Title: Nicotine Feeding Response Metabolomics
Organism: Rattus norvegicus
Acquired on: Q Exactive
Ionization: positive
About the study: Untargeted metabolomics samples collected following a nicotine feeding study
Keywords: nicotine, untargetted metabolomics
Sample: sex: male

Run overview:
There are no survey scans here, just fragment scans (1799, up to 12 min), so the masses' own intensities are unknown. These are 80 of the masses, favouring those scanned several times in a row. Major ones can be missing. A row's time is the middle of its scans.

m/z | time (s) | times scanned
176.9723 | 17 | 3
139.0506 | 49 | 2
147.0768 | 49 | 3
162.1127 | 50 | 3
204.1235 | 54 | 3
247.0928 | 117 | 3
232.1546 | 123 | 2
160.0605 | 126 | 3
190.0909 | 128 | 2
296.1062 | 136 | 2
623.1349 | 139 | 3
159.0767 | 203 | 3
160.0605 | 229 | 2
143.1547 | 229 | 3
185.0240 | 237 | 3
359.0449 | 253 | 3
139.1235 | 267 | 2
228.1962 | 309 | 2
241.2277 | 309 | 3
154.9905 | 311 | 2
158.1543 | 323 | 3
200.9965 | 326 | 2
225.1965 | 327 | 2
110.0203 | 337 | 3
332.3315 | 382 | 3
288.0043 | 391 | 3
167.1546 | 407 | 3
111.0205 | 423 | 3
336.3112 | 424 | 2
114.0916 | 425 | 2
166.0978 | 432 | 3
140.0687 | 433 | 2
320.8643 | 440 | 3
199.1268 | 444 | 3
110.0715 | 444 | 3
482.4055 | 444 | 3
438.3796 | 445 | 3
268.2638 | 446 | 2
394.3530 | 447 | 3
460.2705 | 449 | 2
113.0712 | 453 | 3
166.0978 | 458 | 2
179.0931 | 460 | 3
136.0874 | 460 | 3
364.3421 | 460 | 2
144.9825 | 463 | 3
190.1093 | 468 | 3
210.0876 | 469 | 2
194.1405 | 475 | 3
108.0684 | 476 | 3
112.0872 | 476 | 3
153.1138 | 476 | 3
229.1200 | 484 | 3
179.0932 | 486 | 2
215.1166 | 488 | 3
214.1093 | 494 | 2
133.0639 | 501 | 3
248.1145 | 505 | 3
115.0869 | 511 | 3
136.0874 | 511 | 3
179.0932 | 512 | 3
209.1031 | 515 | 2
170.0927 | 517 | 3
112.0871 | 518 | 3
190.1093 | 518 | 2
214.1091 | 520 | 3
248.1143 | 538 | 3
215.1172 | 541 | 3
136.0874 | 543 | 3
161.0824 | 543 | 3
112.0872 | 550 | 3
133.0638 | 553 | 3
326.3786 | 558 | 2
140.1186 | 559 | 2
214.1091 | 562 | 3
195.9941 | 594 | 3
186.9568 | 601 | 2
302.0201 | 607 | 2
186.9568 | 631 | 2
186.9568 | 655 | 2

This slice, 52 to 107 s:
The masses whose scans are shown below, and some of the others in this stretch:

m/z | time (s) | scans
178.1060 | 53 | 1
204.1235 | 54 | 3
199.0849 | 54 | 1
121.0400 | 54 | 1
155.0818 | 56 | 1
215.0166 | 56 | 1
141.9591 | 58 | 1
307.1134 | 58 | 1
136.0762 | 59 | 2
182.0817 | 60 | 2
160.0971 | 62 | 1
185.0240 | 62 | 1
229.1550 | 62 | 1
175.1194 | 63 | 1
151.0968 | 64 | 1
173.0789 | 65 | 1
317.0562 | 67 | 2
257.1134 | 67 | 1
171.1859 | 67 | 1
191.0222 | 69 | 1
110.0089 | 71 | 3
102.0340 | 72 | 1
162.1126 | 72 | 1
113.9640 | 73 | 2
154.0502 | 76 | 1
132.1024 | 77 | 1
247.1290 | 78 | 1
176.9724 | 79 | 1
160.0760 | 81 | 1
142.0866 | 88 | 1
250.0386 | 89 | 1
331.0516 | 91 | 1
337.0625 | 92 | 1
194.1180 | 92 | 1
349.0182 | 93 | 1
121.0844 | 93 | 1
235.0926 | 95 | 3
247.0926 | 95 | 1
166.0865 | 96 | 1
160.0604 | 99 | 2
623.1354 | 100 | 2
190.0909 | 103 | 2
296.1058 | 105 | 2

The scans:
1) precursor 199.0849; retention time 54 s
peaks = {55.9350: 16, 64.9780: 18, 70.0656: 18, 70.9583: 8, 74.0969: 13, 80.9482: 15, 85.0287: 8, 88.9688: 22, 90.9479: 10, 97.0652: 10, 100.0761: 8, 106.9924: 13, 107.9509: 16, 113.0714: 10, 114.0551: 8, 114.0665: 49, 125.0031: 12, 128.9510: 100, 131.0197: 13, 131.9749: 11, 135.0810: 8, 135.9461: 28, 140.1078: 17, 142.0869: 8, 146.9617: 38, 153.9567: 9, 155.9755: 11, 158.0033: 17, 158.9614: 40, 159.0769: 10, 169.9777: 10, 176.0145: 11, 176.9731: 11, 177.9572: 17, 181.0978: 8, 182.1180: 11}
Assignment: The ion is C10H12N2NaO+. This ion alone may not settle the call. Much of the strong signal is not assigned to this ion.

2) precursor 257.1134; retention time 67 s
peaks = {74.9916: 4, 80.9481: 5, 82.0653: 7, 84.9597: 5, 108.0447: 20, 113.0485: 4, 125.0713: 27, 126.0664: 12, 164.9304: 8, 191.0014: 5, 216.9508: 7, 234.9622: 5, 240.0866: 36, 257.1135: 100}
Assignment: C11H17N2O5+; most likely C11H16N2O5 as [M+H]+. No structure assigned. A better scan would help confirm this.
Peak assignments: 82.0653 = C5H8N+; 108.0447 = C6H6NO+; 125.0713 = C6H9N2O+; 240.0866 = C11H14NO5+ loss of NH3; 257.1135 = C11H17N2O5+ precursor
Structure candidates for C11H16N2O5 [M+H]+, most likely first: 1-(beta-Ribofuranosyl)-1,4-dihydronicotinamide, NC(=O)C1=CN(C2OC(CO)C(O)C2O)C=CC1 (0.31); NC(=O)C1=CN(C2OC(CO)C(O)C2O)CC=C1 (0.18); something else (0.51)

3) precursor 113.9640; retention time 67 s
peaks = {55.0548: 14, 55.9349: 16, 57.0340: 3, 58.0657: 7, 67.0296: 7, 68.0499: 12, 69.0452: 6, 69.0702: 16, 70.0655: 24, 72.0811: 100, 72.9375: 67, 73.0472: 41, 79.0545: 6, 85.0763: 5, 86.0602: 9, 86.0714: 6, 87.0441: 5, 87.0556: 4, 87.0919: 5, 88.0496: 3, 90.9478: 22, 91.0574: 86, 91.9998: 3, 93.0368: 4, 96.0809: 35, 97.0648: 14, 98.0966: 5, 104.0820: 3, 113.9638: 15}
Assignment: Likely iron adduct ion: FeC2H4NO+. A better scan would help confirm this.

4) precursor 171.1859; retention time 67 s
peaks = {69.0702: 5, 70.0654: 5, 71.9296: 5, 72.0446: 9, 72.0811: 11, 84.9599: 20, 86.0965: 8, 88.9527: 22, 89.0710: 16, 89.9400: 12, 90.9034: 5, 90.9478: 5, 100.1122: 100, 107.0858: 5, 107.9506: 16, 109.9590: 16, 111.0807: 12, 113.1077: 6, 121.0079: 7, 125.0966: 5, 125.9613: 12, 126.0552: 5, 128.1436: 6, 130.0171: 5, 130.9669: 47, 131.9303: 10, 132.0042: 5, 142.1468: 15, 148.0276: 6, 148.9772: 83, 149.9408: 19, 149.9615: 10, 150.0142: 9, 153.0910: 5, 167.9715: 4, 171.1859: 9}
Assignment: C10H23N2+; most likely C10H22N2 as [M+H]+. No structure assigned. Much of the strong signal is not assigned to this ion.

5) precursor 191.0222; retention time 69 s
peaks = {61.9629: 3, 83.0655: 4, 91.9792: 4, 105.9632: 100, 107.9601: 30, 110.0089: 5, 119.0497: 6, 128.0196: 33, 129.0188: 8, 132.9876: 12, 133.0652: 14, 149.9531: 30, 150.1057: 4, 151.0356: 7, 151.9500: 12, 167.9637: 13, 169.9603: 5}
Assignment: Best ion formula, uncertain: C7H8KN2O2+. This ion alone may not settle the call. Much of the strong signal is not assigned to this ion.

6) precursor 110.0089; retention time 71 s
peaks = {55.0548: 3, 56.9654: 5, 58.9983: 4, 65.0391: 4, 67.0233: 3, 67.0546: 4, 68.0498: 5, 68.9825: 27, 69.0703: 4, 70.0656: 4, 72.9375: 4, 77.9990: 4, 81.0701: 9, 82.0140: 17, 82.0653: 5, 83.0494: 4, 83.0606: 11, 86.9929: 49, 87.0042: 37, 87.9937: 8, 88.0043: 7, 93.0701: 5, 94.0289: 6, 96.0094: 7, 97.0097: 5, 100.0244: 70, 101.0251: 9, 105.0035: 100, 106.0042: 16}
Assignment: Likely magnesium adduct ion: MgC3H4NO2+.

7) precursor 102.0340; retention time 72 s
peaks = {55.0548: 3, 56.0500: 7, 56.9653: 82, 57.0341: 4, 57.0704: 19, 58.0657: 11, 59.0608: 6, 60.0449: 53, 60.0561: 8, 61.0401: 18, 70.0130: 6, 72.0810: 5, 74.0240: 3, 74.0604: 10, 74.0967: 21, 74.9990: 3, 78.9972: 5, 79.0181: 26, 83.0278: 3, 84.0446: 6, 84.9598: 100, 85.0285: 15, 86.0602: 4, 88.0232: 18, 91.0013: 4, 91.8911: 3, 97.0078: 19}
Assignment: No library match. No confident formula.

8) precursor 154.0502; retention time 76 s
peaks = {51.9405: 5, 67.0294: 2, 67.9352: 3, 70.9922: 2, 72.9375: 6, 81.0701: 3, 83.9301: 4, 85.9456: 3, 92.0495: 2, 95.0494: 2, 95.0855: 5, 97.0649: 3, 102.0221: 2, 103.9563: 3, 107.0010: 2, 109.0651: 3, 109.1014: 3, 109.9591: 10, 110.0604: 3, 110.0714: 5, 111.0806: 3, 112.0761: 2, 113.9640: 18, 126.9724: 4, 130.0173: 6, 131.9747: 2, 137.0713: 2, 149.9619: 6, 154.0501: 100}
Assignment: Best ion formula, uncertain: C7H8NO3+. A better scan would help confirm this.

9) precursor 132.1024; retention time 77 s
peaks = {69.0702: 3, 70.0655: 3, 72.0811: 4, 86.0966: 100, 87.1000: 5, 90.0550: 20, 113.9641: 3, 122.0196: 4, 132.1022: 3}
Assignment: Tentatively Leucine, CC(C)CC(N)C(=O)O or a related isomer (C6H13NO2, [M+H]+). Class: Carboxylic acids and derivatives.
Peak assignments: 72.0811 = C4H10N+ loss of C2H4O2; 86.0966 = C5H12N+ loss of CH2O2; 90.0550 = C3H8NO2+ loss of C3H6; 132.1022 = C6H14NO2+ precursor

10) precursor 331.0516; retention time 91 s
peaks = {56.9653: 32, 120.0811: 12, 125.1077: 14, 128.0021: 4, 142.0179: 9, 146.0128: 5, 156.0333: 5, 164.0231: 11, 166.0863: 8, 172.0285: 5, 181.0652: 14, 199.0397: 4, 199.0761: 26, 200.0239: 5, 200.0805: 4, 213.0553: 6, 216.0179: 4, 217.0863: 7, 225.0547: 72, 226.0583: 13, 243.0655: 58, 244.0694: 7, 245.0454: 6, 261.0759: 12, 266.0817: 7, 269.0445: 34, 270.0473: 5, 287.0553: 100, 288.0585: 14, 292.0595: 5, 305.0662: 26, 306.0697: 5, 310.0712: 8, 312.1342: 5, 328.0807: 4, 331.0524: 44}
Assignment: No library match. No confident formula. By mass alone: 125.1077 C7H13N2+, 120.0811 C8H10N+.

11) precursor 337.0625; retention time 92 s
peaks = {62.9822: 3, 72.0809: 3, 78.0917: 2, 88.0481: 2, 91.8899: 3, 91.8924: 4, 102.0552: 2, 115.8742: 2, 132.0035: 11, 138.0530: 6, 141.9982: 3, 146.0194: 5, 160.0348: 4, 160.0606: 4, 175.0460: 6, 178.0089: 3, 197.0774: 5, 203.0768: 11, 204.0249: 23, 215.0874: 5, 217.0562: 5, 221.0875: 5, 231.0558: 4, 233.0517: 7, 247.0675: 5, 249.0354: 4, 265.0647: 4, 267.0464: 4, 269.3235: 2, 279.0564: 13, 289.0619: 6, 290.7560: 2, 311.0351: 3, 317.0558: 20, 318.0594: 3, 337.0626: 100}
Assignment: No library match. No confident formula. Precursor loses HF to 317.0558. By mass alone: 102.0552 C4H8NO2+, 72.0809 C4H10N+.

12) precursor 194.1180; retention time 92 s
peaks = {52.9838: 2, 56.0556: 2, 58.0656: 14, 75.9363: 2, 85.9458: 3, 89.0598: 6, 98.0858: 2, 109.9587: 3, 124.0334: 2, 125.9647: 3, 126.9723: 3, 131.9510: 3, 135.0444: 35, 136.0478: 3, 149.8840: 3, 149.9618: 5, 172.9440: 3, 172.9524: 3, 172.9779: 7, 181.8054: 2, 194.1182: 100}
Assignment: Best ion formula, uncertain: C11H16NO2+.
Peak assignments: 58.0656 = C3H8N+; 135.0444 = C8H7O2+ loss of C3H9N; 194.1182 = C11H16NO2+ precursor
Structure candidates for C11H16NO2 [M]+, most likely first: (3-carboxyphenyl)methyl-trimethylazanium, C[N+](C)(C)Cc1cccc(C(=O)O)c1 (0.47); (4-carboxyphenyl)methyl-trimethylazanium, C[N+](C)(C)Cc1ccc(C(=O)O)cc1 (0.05); something else (0.48)

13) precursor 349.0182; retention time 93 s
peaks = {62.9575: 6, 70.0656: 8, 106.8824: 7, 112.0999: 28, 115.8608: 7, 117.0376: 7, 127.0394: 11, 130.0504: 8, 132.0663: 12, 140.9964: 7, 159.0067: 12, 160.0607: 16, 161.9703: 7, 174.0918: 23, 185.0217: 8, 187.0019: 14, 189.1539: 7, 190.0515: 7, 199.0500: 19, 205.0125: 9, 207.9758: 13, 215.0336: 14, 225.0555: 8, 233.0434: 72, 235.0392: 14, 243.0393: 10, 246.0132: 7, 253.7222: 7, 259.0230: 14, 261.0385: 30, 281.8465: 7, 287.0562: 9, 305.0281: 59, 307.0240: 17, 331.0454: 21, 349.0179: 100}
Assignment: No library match. No confident formula. Precursor loses CO2 to 305.0281. By mass alone: 132.0663 C5H10NO3+, 130.0504 C5H8NO3+, 127.0394 C6H7O3+, 70.0656 C4H8N+.

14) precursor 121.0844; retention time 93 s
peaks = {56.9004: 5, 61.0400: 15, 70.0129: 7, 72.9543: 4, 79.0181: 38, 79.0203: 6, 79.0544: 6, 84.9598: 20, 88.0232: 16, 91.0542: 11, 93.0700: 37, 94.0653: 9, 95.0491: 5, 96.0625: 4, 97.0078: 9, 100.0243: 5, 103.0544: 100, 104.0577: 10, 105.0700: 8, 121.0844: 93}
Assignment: Best ion formula, uncertain: C8H10N+. The selected precursor is its M+1 isotope peak.

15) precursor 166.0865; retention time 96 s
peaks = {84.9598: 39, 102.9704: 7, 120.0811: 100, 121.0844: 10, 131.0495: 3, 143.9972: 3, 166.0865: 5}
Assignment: Likely Phenylalanine, NC(Cc1ccccc1)C(=O)O (C9H11NO2, [M+H]+).
Peak assignments: 120.0811 = C8H10N+ phenylalanine immonium; 166.0865 = C9H12NO2+ precursor
Structure candidates for C9H11NO2 [M+H]+, most likely first: Phenylalanine, NC(Cc1ccccc1)C(=O)O (0.83); something else (0.17)

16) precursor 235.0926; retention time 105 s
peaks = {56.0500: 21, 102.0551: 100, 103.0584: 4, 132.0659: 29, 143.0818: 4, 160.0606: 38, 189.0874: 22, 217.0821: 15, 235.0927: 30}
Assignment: Likely Ethylenediaminetriacetic acid, O=C(O)CNCCN(CC(=O)O)CC(=O)O (C8H14N2O6, [M+H]+).
Peak assignments: 56.0500 = C3H6N+; 102.0551 = C4H8NO2+ (*CCNCC(=O)O); 132.0659 = C5H10NO3+; 160.0606 = C6H10NO4+ (*CCN(CC(=O)O)CC(=O)O); 189.0874 = C7H13N2O4+ loss of CH2O2; 217.0821 = C8H13N2O5+ loss of H2O; 235.0927 = C8H15N2O6+ precursor
Structure candidates for C8H14N2O6 [M+H]+, most likely first: Ethylenediaminetriacetic acid, O=C(O)CNCCN(CC(=O)O)CC(=O)O (0.71); something else (0.29)

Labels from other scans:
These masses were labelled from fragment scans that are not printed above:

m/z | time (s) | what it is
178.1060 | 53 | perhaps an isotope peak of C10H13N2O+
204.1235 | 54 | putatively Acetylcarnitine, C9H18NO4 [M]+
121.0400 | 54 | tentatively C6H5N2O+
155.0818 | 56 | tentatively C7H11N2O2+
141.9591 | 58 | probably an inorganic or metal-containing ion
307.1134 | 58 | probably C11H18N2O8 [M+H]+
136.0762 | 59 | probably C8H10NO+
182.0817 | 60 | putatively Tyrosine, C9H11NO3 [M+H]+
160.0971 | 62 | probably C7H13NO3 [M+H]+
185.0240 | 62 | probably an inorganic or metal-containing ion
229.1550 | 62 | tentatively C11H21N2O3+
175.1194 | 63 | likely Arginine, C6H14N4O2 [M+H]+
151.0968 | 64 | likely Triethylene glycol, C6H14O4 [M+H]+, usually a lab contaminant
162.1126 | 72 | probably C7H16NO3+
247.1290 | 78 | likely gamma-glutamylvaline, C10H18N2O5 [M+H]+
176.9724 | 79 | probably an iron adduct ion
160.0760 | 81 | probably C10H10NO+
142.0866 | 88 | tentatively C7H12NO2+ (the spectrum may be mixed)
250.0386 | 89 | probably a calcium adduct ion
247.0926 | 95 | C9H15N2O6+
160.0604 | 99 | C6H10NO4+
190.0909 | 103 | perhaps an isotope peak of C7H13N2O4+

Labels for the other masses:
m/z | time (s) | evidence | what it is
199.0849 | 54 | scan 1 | probably C10H12N2NaO+ (the spectrum may be mixed)
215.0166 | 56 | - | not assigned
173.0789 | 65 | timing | probably [M+Na]+ of the molecule that gives 151.0968 (likely Triethylene glycol), usually a lab contaminant
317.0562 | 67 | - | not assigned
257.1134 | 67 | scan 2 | probably C11H16N2O5 [M+H]+
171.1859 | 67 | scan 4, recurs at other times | probably C10H22N2 [M+H]+ (the spectrum may be mixed) (perhaps background, or a peak's tail)
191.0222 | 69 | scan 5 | tentatively C7H8KN2O2+ (the spectrum may be mixed)
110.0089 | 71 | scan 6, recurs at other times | probably a magnesium adduct ion (perhaps background, or a peak's tail)
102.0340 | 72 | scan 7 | not assigned
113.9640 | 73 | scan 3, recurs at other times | probably an iron adduct ion (perhaps background, or a peak's tail)
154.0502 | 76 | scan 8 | tentatively C7H8NO3+
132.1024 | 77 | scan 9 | tentatively Leucine or an isomer, C6H13NO2 [M+H]+
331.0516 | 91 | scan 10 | not assigned
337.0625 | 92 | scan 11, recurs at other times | not assigned (perhaps background, or a peak's tail)
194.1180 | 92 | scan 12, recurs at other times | tentatively C11H16NO2+ (perhaps background, or a peak's tail)
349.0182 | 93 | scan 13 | not assigned
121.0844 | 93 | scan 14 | perhaps an isotope peak of C8H10N+
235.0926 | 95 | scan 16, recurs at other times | likely Ethylenediaminetriacetic acid, C8H14N2O6 [M+H]+ (perhaps background, or a peak's tail)
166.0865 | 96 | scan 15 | likely Phenylalanine, C9H11NO2 [M+H]+
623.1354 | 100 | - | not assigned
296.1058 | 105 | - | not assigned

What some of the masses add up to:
- At 64 s, 2 masses probably come from one molecule, likely Triethylene glycol (C6H14O4), usually a lab contaminant: 151.0968 [M+H]+ and 173.0789 [M+Na]+.